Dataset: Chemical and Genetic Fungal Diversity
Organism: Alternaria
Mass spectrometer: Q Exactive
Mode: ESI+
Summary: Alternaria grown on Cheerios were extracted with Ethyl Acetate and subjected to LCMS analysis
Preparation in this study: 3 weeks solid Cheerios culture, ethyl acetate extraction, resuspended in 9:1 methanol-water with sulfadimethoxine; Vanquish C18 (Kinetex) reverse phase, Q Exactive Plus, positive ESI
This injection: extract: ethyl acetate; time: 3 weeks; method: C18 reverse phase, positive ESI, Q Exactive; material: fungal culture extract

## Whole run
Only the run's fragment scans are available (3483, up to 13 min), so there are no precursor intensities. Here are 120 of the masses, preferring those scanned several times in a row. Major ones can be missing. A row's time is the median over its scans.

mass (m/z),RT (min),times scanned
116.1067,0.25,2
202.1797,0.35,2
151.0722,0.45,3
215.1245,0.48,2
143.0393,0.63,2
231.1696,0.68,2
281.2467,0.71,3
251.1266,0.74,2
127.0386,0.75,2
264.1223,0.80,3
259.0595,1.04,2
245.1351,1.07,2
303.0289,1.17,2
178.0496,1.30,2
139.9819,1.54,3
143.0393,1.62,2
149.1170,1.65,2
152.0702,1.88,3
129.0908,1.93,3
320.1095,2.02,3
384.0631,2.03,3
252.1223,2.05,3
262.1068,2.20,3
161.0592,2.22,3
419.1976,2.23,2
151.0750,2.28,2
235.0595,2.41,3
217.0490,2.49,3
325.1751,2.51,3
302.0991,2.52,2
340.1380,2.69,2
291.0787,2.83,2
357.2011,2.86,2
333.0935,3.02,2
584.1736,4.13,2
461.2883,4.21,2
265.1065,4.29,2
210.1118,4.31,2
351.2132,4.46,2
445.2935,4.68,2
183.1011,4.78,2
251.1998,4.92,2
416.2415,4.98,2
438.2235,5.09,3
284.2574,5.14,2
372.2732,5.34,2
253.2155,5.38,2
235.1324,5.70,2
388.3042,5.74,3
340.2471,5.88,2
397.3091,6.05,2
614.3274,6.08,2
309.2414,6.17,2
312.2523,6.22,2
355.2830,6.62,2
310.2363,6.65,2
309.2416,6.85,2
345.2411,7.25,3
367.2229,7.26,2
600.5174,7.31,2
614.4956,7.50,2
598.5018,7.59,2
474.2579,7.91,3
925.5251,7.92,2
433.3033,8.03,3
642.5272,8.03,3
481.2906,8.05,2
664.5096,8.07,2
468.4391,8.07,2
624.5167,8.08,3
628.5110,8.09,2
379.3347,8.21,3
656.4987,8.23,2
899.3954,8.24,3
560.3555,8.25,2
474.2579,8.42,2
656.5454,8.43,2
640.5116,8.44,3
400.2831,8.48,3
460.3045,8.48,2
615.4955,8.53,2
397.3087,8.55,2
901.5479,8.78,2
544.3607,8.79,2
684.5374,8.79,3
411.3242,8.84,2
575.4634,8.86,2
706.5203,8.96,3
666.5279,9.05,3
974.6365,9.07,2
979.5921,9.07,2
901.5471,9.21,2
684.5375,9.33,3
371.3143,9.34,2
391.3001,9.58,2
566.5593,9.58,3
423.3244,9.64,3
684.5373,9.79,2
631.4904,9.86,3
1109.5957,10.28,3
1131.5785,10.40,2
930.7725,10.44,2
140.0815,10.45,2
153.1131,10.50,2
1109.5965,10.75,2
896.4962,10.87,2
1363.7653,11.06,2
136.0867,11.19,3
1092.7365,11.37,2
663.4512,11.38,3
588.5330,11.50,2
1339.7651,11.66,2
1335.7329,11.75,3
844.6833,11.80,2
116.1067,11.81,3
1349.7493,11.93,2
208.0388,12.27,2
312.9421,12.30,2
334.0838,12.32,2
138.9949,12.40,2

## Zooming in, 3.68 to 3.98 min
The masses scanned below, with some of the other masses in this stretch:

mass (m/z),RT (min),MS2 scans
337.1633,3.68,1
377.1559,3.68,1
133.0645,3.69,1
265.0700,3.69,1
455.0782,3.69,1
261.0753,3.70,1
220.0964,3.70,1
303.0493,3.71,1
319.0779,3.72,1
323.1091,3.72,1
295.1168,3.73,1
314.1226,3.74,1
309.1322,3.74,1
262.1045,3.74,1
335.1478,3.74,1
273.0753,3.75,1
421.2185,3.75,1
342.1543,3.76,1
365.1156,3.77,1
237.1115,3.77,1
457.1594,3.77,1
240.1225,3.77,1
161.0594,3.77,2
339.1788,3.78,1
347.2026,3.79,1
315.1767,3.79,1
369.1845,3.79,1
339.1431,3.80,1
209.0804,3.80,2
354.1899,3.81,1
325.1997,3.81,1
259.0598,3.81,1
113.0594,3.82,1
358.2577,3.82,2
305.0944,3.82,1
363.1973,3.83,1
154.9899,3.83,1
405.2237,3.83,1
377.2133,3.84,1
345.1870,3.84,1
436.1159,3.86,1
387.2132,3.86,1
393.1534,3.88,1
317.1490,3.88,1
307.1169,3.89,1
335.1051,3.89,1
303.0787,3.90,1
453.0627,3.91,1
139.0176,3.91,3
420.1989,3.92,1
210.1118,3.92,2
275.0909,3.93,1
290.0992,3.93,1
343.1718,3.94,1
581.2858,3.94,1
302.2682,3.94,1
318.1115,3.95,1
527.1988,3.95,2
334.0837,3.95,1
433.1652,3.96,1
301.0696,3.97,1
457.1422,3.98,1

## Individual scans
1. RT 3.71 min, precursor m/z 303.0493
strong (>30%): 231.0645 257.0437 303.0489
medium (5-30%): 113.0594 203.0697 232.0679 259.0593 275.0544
The ion is C15H11O7+.
Peak assignments: m/z 203.0697 C12H11O3+ loss of C3O4; m/z 231.0645 C13H11O4+ loss of C2O3; m/z 257.0437 C14H9O5+ loss of CH2O2; m/z 259.0593 C14H11O5+ loss of CO2; m/z 275.0544 C14H11O6+ loss of CO; m/z 303.0489 precursor

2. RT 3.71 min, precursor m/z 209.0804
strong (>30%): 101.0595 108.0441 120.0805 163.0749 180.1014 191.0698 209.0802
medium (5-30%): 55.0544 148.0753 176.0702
Losses from the precursor: H2O to 191.0698, CH2O2 to 163.0749. Fragments with one fitting formula: 101.0595 C5H9O2+, 55.0544 C4H7+. No formula scored well. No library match.

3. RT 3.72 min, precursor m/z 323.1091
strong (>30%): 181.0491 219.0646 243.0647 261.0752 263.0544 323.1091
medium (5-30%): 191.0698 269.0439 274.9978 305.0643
Likely formula C14H20O7 ([M+Na]+, ion C14H20NaO7+).

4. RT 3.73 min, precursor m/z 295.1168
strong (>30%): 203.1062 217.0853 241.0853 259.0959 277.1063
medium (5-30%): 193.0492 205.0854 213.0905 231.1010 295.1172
The ion is C15H19O6+.
Peak assignments: m/z 193.0492 C10H9O4+; m/z 203.1062 C13H15O2+ loss of C2H4O4; m/z 205.0854 C12H13O3+ loss of C3H6O3; m/z 213.0905 C14H13O2+; m/z 217.0853 C13H13O3+ loss of C2H6O3; m/z 231.1010 C14H15O3+ loss of CH2O2 + H2O; m/z 241.0853 C15H13O3+ loss of 3 H2O; m/z 259.0959 C15H15O4+ loss of 2 H2O; m/z 277.1063 C15H17O5+ loss of H2O; m/z 295.1172 precursor

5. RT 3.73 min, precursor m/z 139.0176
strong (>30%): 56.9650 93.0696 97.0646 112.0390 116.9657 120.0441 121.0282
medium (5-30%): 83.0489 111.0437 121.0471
No formula scored well. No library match.

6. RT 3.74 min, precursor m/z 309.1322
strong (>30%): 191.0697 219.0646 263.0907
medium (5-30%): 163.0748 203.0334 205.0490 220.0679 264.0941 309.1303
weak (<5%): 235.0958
Likely formula C16H20O6 ([M+H]+, ion C16H21O6+).
Peak assignments: m/z 163.0748 C10H11O2+; m/z 191.0697 C11H11O3+; m/z 205.0490 C11H9O4+; m/z 219.0646 C12H11O4+ loss of C4H10O2; m/z 263.0907 C14H15O5+ loss of C2H6O; m/z 309.1303 precursor

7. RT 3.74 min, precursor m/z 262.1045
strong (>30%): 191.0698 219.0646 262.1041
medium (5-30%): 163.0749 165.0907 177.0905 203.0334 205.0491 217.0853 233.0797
The ion is C12H17NNaO4+. This ion alone may not settle the call.

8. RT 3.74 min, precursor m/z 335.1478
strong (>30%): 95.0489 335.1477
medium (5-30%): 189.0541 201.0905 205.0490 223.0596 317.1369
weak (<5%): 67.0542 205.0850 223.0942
Likely formula C18H22O6 ([M+H]+, ion C18H23O6+).
Peak assignments: m/z 67.0542 C5H7+; m/z 95.0489 C6H7O+; m/z 189.0541 C11H9O3+; m/z 201.0905 C13H13O2+; m/z 205.0490 C11H9O4+; m/z 205.0850 C12H13O3+; m/z 223.0596 C11H11O5+; m/z 317.1369 C18H21O5+ loss of H2O; m/z 335.1477 precursor

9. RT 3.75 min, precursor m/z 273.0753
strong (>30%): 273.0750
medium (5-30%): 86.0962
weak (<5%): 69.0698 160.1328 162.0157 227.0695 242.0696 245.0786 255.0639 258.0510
Losses from the precursor: H2O to 255.0639. Fragments with one fitting formula: 86.0962 C5H12N+, 69.0698 C5H9+. Commonly read as 86.0962 (leucine or isoleucine immonium), though other structures fit. No formula scored well. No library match.

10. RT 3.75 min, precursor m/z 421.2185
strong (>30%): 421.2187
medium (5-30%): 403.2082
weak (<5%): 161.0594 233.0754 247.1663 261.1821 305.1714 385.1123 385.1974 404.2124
Likely formula C21H34O7 ([M+Na]+, ion C21H34NaO7+).
Peak assignments: m/z 161.0594 C10H9O2+; m/z 247.1663 C14H24NaO2+; m/z 261.1821 C15H26NaO2+; m/z 305.1714 C16H26NaO4+; m/z 403.2082 C21H32NaO6+ loss of H2O; m/z 421.2187 precursor

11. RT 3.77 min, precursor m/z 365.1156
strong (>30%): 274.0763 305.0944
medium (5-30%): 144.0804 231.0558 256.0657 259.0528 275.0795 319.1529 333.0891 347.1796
Losses from the precursor: CH4O to 333.0891, C2H4O2 to 305.0944. Candidate ion formulas, none certain: C17H21N2O5S+, score 0.51. Top candidate: [M+H]+ of C17H20N2O5S. Assuming C17H21N2O5S+: peaks explained: 333.0891 C16H17N2O4S+, 305.0944 C15H17N2O3S+, 259.0528 C13H11N2O2S+, 144.0804 C10H10N+. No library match.

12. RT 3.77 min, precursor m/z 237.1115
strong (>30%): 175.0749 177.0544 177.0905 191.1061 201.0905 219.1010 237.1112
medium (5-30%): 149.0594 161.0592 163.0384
Likely formula C13H16O4 ([M+H]+, ion C13H17O4+).
Peak assignments: m/z 149.0594 C9H9O2+ loss of C4H8O2; m/z 161.0592 C10H9O2+ loss of C3H8O2; m/z 163.0384 C9H7O3+ loss of C4H10O; m/z 175.0749 C11H11O2+ loss of C2H6O2; m/z 177.0544 C10H9O3+ loss of C3H8O; m/z 177.0905 C11H13O2+ loss of C2H4O2; m/z 191.1061 C12H15O2+ loss of CH2O2; m/z 201.0905 C13H13O2+ loss of 2 H2O; m/z 219.1010 C13H15O3+ loss of H2O; m/z 237.1112 precursor

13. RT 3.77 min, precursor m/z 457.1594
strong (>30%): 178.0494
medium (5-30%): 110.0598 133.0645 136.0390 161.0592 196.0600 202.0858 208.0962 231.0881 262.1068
Reads as calcium adduct ion (CaC17H29N4O8+).

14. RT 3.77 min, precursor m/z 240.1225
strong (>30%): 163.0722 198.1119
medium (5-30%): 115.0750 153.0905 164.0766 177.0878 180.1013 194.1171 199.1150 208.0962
Likely formula C12H17NO4 ([M+H]+, ion C12H18NO4+).
Peak assignments: m/z 115.0750 C6H11O2+; m/z 153.0905 C9H13O2+ loss of C3H5NO2; m/z 180.1013 C10H14NO2+ loss of C2H4O2; m/z 194.1171 C11H16NO2+ loss of CH2O2; m/z 198.1119 C10H16NO3+ loss of C2H2O; m/z 208.0962 C11H14NO3+ loss of CH4O

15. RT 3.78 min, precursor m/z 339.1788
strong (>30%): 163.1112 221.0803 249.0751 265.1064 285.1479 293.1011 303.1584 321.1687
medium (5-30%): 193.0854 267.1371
Ion formula probably C18H27O6+.
Peak assignments: m/z 163.1112 C11H15O+; m/z 193.0854 C11H13O3+; m/z 221.0803 C12H13O4+; m/z 265.1064 C14H17O5+ loss of C4H10O; m/z 267.1371 C18H19O2+; m/z 285.1479 C18H21O3+ loss of 3 H2O; m/z 303.1584 C18H23O4+ loss of 2 H2O; m/z 321.1687 C18H25O5+ loss of H2O

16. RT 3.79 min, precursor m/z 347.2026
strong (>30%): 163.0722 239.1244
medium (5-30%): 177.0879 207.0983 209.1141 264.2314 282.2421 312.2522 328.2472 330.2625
Tentatively COCNc1nc(N(COC)COC)nc(N(COC)COC)n1 (C13H26N6O5, [M+H]+).
Peak assignments: m/z 163.0722 C6H7N6+; m/z 177.0879 C7H9N6+
Ranked candidates for C13H26N6O5 [M+H]+: COCNc1nc(N(COC)COC)nc(N(COC)COC)n1 (0.65); none of these (0.35)

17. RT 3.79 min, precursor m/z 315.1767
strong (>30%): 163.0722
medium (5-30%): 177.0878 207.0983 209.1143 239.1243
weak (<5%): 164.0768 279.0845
The ion is C12H23N6O4+. This ion alone may not settle the call.
Peak assignments: m/z 163.0722 C6H7N6+; m/z 209.1143 C8H13N6O+; m/z 239.1243 C9H15N6O2+ loss of C3H8O2

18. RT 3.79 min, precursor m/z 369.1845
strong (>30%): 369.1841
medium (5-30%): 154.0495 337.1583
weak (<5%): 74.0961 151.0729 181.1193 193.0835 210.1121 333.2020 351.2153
Appears at about the same time as scan 16, and together they fit one molecule, C13H26N6O5, as [M+H]+ there and [M+Na]+ here. Tentatively COCNc1nc(N(COC)COC)nc(N(COC)COC)n1 (C13H26N6O5, [M+Na]+). This ion alone may not settle the call.
Peak assignments: m/z 74.0961 C4H12N+; m/z 154.0495 C7H8NO3+; m/z 337.1583 C12H22N6NaO4+ loss of CH4O; m/z 369.1841 precursor

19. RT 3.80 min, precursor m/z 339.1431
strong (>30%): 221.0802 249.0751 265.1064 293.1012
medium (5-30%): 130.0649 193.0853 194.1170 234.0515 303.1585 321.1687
Ion formula probably C17H23O7+.
Peak assignments: m/z 193.0853 C11H13O3+; m/z 221.0802 C12H13O4+; m/z 234.0515 C12H10O5+•; m/z 249.0751 C13H13O5+ loss of C4H10O2; m/z 265.1064 C14H17O5+ loss of C3H6O2; m/z 293.1012 C15H17O6+ loss of C2H6O

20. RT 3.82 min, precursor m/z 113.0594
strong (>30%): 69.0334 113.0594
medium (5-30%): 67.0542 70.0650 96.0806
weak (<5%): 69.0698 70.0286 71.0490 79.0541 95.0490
Tentatively (Hydroxyethyl)methacrylate, C=C(C)C(=O)OCCO (C6H10O3, [M+H-H2O]+).
Peak assignments: m/z 67.0542 C5H7+ loss of CH2O2; m/z 69.0334 C4H5O+ loss of C2H4O; m/z 69.0698 C5H9+ loss of CO2; m/z 71.0490 C4H7O+ loss of C2H2O; m/z 95.0490 C6H7O+ loss of H2O; m/z 113.0594 precursor
Ranked candidates for C6H10O3 [M+H-H2O]+: (Hydroxyethyl)methacrylate, C=C(C)C(=O)OCCO (0.67); none of these (0.33)

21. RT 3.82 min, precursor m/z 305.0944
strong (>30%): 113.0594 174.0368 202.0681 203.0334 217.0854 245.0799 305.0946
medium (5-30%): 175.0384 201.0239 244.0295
Likely formula C15H16N2O3S ([M+H]+, ion C15H17N2O3S+).
Peak assignments: m/z 113.0594 C6H9O2+; m/z 174.0368 C10H8NS+; m/z 175.0384 C10H7O3+; m/z 201.0239 C11H7NOS+•; m/z 202.0681 C12H12NS+; m/z 217.0854 C13H13O3+ loss of C2H4N2S; m/z 244.0295 C12H8N2O2S+•; m/z 305.0946 precursor

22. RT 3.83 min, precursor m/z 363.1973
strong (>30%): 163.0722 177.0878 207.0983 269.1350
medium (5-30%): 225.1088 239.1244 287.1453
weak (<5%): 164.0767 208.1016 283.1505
Likely formula C13H26N6O6 ([M+H]+, ion C13H27N6O6+). Class: Organonitrogen compounds.
Peak assignments: m/z 163.0722 C6H7N6+; m/z 177.0878 C7H9N6+; m/z 269.1350 C10H17N6O3+; m/z 283.1505 C11H19N6O3+; m/z 287.1453 C10H19N6O4+ loss of C3H8O2
Ranked candidates for C13H26N6O6 [M+H]+: COCN(CO)c1nc(N(CO)COC)nc(N(COC)COC)n1 (0.46); COCN(COC)c1nc(N(CO)CO)nc(N(COC)COC)n1 (0.23); none of these (0.31)

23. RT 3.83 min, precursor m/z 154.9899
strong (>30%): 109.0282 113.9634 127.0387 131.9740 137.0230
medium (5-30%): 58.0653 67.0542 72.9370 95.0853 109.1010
Reads as iron adduct ion (FeC4H7N2O+).

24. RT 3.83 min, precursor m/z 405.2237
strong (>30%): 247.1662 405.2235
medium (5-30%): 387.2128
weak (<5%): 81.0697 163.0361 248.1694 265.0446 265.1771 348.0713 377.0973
Likely formula C21H34O6 ([M+Na]+, ion C21H34NaO6+). This scan alone may not settle the call.
Peak assignments: m/z 81.0697 C6H9+; m/z 163.0361 C7H8NaO3+; m/z 247.1662 C14H24NaO2+; m/z 387.2128 C21H32NaO5+ loss of H2O; m/z 405.2235 precursor

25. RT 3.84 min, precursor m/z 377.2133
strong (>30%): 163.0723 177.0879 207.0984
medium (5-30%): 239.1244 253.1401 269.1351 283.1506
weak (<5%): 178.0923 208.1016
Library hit: COCN(CO)c1nc(N(COC)COC)nc(N(COC)COC)n1; C14H28N6O6; [M+H]+.
Peak assignments: m/z 163.0723 C6H7N6+; m/z 177.0879 C7H9N6+; m/z 207.0984 C8H11N6O+; m/z 283.1506 C11H19N6O3+

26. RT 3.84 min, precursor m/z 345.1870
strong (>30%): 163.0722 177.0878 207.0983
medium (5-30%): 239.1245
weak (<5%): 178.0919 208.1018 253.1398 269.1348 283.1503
Comes out with scan 22, and the two masses fit one molecule, C13H26N6O6, as [M+H]+ there and [M+H-H2O]+ here. Without that clue: Ion formula probably C15H30NaO7+. This ion alone may not settle the call.
Peak assignments: m/z 239.1245 C11H20NaO4+; m/z 269.1348 C12H22NaO5+ loss of C3H8O2

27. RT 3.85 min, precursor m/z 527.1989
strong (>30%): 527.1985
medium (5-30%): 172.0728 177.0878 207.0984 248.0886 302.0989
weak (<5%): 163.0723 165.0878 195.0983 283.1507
Candidate ion formulas, none certain: C25H32N2NaO9+, score 0.09. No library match.

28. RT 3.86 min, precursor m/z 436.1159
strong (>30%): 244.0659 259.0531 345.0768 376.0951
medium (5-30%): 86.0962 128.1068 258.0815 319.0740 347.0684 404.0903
Losses from the precursor: CH4O to 404.0903, C2H4O2 to 376.0951. Candidate ion formulas, none certain: C19H22N3O7S+, score 0.87. Top candidate: [M+H]+ of C19H21N3O7S. Assuming C19H22N3O7S+: assigned ions: 404.0903 C18H18N3O6S+, 376.0951 C17H18N3O5S+, 347.0684 C16H15N2O5S+, 319.0740 C15H15N2O4S+, 259.0531 C13H11N2O2S+, 128.1068 C7H14NO+, 86.0962 C5H12N+. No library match.

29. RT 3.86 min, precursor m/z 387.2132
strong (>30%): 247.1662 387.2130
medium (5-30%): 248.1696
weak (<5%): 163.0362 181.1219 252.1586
Likely formula C21H32O5 ([M+Na]+, ion C21H32NaO5+).
Peak assignments: m/z 181.1219 C11H17O2+; m/z 247.1662 C14H24NaO2+; m/z 387.2130 precursor
Ranked candidates for C21H32O5 [M+Na]+: Talarolutin B, CC1CC(=O)C2=C(O1)OC1(C)CCC3C(C)(C)C(O)CC(O)C3(C)C1C2 (0.22); Tricycloalternarene 6a, CC(CCC(O)C(C)(C)O)C1=CCC2(C)OC3=C(CC12)C(=O)CCC3O (0.11); Tricycloalternarene E, CC(CO)CCCC(C)C1=CCC2(C)OC3=C(CC12O)C(=O)C(O)CC3 (0.11); Tricycloalternarene 6b, CC(CCC(O)C(C)(C)O)C1=CCC2(C)OC3=C(CC12)C(=O)C(O)CC3 (0.08); none of these (0.48)

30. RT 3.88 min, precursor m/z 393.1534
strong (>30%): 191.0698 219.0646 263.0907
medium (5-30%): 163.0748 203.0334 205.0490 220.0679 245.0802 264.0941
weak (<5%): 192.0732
Likely formula C20H24O8 ([M+H]+, ion C20H25O8+).
Peak assignments: m/z 163.0748 C10H11O2+; m/z 191.0698 C11H11O3+; m/z 203.0334 C11H7O4+; m/z 205.0490 C11H9O4+; m/z 219.0646 C12H11O4+; m/z 245.0802 C14H13O4+; m/z 263.0907 C14H15O5+

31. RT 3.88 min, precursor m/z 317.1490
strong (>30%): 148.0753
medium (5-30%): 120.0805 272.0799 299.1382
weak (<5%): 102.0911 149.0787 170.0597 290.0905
Ion formula probably C17H21N2O4+.
Peak assignments: m/z 120.0805 C8H10N+; m/z 148.0753 C9H10NO+; m/z 170.0597 C11H8NO+; m/z 299.1382 C17H19N2O3+ loss of H2O

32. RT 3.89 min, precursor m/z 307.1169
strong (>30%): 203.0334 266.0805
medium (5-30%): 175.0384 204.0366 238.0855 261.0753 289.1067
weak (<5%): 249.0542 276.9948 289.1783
Likely formula C16H18O6 ([M+H]+, ion C16H19O6+).
Peak assignments: m/z 175.0384 C10H7O3+; m/z 203.0334 C11H7O4+; m/z 261.0753 C14H13O5+ loss of C2H6O; m/z 289.1067 C16H17O5+ loss of H2O

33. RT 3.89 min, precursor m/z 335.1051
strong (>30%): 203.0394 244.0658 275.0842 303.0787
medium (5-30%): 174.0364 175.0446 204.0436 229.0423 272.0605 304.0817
Likely formula C16H18N2O4S ([M+H]+, ion C16H19N2O4S+).
Peak assignments: m/z 174.0364 C10H8NS+; m/z 175.0446 C10H9NS+•; m/z 203.0394 C11H9NOS+•; m/z 229.0423 C12H9N2OS+; m/z 244.0658 C13H12N2OS+•; m/z 272.0605 C14H12N2O2S+•; m/z 275.0842 C14H15N2O2S+ loss of C2H4O2; m/z 303.0787 C15H15N2O3S+ loss of CH4O

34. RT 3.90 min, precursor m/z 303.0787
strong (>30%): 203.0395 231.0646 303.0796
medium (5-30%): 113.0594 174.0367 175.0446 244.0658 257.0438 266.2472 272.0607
Losses from the precursor: C5H7NO3 to 174.0367. Fragments with one fitting formula: 113.0594 C6H9O2+. No formula scored well. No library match.

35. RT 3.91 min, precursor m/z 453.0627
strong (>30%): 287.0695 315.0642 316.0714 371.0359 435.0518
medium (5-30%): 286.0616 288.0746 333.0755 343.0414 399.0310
Likely formula C23H16O8S ([M+H]+, ion C23H17O8S+).
Peak assignments: m/z 286.0616 C19H10O3+•; m/z 287.0695 C19H11O3+; m/z 315.0642 C20H11O4+; m/z 316.0714 C20H12O4+•; m/z 333.0755 C20H13O5+; m/z 343.0414 C21H11O3S+; m/z 435.0518 C23H15O7S+ loss of H2O

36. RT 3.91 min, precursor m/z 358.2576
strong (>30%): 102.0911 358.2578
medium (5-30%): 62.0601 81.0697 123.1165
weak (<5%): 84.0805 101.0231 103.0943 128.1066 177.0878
Ion formula probably C19H36NO5+.
Peak assignments: m/z 62.0601 C2H8NO+; m/z 81.0697 C6H9+; m/z 101.0231 C4H5O3+; m/z 102.0911 C5H12NO+; m/z 123.1165 C9H15+; m/z 358.2578 precursor
Ranked candidates for C19H35NO5 [M+H]+: CCCCOC(=O)CCC(=O)OC1CC(C)(C)N(CCO)C(C)(C)C1 (in silico) (0.12); none of these (0.88)

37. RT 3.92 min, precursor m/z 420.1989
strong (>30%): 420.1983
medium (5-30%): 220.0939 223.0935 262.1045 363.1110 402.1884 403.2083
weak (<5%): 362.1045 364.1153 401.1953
Likely formula C20H31NO7 ([M+Na]+, ion C20H31NNaO7+).
Peak assignments: m/z 220.0939 C10H15NNaO3+; m/z 223.0935 C10H16NaO4+; m/z 262.1045 C12H17NNaO4+; m/z 402.1884 C20H29NNaO6+ loss of H2O; m/z 420.1983 precursor

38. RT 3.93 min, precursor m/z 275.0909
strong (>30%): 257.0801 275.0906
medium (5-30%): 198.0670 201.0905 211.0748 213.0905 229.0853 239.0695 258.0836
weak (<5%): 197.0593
Likely formula C15H14O5 ([M+H]+, ion C15H15O5+).
Peak assignments: m/z 201.0905 C13H13O2+ loss of C2H2O3; m/z 211.0748 C14H11O2+ loss of CH2O2 + H2O; m/z 213.0905 C14H13O2+ loss of CH2O3; m/z 229.0853 C14H13O3+ loss of CH2O2; m/z 239.0695 C15H11O3+ loss of 2 H2O; m/z 257.0801 C15H13O4+ loss of H2O; m/z 275.0906 precursor
Ranked candidates: Altenuene, COc1cc(O)c2c(c1)C1=CC(O)C(O)CC1(C)OC2=O as [M+H-H2O]+ (0.06); (R)Semivioxanthin, COc1cc(O)c2c(O)c3c(cc2c1)CC(C)OC3=O as [M+H]+ (0.05); COc1cc(O)c2c(c1)C1=CC(=O)CCC1(C)OC2=O as [M+H]+ (in silico) (0.03); none of these (0.86)

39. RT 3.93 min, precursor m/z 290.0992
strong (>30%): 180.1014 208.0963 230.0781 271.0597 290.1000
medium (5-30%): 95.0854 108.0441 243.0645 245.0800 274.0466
Ion formula probably C13H17NNaO5+.
Peak assignments: m/z 95.0854 C7H11+; m/z 108.0441 C6H6NO+; m/z 180.1014 C10H14NO2+; m/z 208.0963 C11H14NO3+ loss of C2H3NaO2; m/z 230.0781 C11H13NNaO3+ loss of C2H4O2; m/z 290.1000 precursor

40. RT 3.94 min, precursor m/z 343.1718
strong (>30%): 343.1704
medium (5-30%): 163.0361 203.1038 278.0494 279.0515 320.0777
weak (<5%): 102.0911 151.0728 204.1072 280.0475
Fragments with one fitting formula: 102.0911 C5H12NO+. No formula scored well. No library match.

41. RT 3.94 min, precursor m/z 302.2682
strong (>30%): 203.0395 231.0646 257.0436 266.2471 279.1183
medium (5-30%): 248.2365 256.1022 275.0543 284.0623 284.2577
Ion formula probably C17H36NO3+. Some main peaks are unassigned, so the spectrum may be mixed.

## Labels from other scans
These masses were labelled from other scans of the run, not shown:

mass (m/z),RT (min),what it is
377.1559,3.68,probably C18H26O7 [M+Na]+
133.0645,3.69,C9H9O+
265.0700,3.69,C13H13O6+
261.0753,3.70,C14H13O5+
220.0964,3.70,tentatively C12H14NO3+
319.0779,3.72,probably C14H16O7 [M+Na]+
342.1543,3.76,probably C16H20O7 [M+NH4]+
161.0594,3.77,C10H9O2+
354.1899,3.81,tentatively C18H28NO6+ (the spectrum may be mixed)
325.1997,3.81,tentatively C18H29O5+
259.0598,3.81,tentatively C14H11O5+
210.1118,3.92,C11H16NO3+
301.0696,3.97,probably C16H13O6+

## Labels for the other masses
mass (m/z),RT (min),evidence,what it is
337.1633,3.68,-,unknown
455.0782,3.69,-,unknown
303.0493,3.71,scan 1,C15H11O7+
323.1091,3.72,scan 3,probably C14H20O7 [M+Na]+
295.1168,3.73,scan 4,C15H19O6+
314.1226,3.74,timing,probably [M+NH4]+ of the molecule that gives 319.0779 (C14H16O7)
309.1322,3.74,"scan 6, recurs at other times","probably C16H20O6 [M+H]+ (perhaps background, or a peak's tail)"
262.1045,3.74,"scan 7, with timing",probably [M+Na]+ of the molecule that gives 240.1225 (C12H17NO4)
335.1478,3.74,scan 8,probably C18H22O6 [M+H]+
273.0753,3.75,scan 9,unknown
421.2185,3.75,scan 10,probably C21H34O7 [M+Na]+
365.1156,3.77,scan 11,unknown
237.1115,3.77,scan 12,probably C13H16O4 [M+H]+
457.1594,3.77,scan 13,probably a calcium adduct ion
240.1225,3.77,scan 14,probably C12H17NO4 [M+H]+
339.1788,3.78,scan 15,tentatively C18H27O6+
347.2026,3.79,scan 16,"tentatively COCNc1nc(N(COC)COC)nc(N(COC)COC)n1, C13H26N6O5 [M+H]+, usually a lab contaminant"
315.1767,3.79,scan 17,probably C12H23N6O4+
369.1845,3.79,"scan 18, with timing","probably [M+Na]+ of the molecule that gives 347.2026 (tentatively COCNc1nc(N(COC)COC)nc(N(COC)COC)n1), usually a lab contaminant"
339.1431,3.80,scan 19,tentatively C17H23O7+
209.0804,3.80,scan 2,unknown
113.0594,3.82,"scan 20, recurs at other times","tentatively (Hydroxyethyl)methacrylate, C6H10O3 [M+H-H2O]+, usually a lab contaminant (perhaps background, or a peak's tail)"
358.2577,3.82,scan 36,tentatively C19H36NO5+
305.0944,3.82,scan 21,probably C15H16N2O3S [M+H]+
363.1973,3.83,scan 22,probably C13H26N6O6 [M+H]+
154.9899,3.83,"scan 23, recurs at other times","probably an iron adduct ion (perhaps background, or a peak's tail)"
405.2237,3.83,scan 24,probably C21H34O6 [M+Na]+
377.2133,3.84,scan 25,"putatively COCN(CO)c1nc(N(COC)COC)nc(N(COC)COC)n1, C14H28N6O6 [M+H]+, usually a lab contaminant"
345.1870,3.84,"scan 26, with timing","tentatively C15H30NaO7+, though it may just be [M+H-H2O]+ of the molecule that gives 363.1973 (C13H26N6O6)"
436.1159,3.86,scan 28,unknown
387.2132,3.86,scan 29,probably C21H32O5 [M+Na]+
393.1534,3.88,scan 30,probably C20H24O8 [M+H]+
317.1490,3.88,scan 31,tentatively C17H21N2O4+
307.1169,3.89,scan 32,probably C16H18O6 [M+H]+
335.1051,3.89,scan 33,probably C16H18N2O4S [M+H]+
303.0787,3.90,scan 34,unknown
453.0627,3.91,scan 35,probably C23H16O8S [M+H]+
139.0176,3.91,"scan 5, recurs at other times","unknown (perhaps background, or a peak's tail)"
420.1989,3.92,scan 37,probably C20H31NO7 [M+Na]+
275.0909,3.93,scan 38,probably C15H14O5 [M+H]+
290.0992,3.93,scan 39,tentatively C13H17NNaO5+
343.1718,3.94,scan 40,unknown
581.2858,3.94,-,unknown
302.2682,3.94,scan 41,tentatively C17H36NO3+ (the spectrum may be mixed)
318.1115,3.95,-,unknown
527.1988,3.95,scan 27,unknown
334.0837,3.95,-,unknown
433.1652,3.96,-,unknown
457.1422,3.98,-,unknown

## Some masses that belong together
- At 3.72 min, 2 masses probably come from one molecule, C14H16O7: 319.0779 [M+Na]+ and 314.1226 [M+NH4]+.
- At 3.77 min, 2 masses probably come from one molecule, C12H17NO4: 240.1225 [M+H]+ and 262.1045 [M+Na]+.
- At 3.79 min, 2 masses probably come from one molecule, tentatively COCNc1nc(N(COC)COC)nc(N(COC)COC)n1 (C13H26N6O5), usually a lab contaminant: 347.2026 [M+H]+ and 369.1845 [M+Na]+.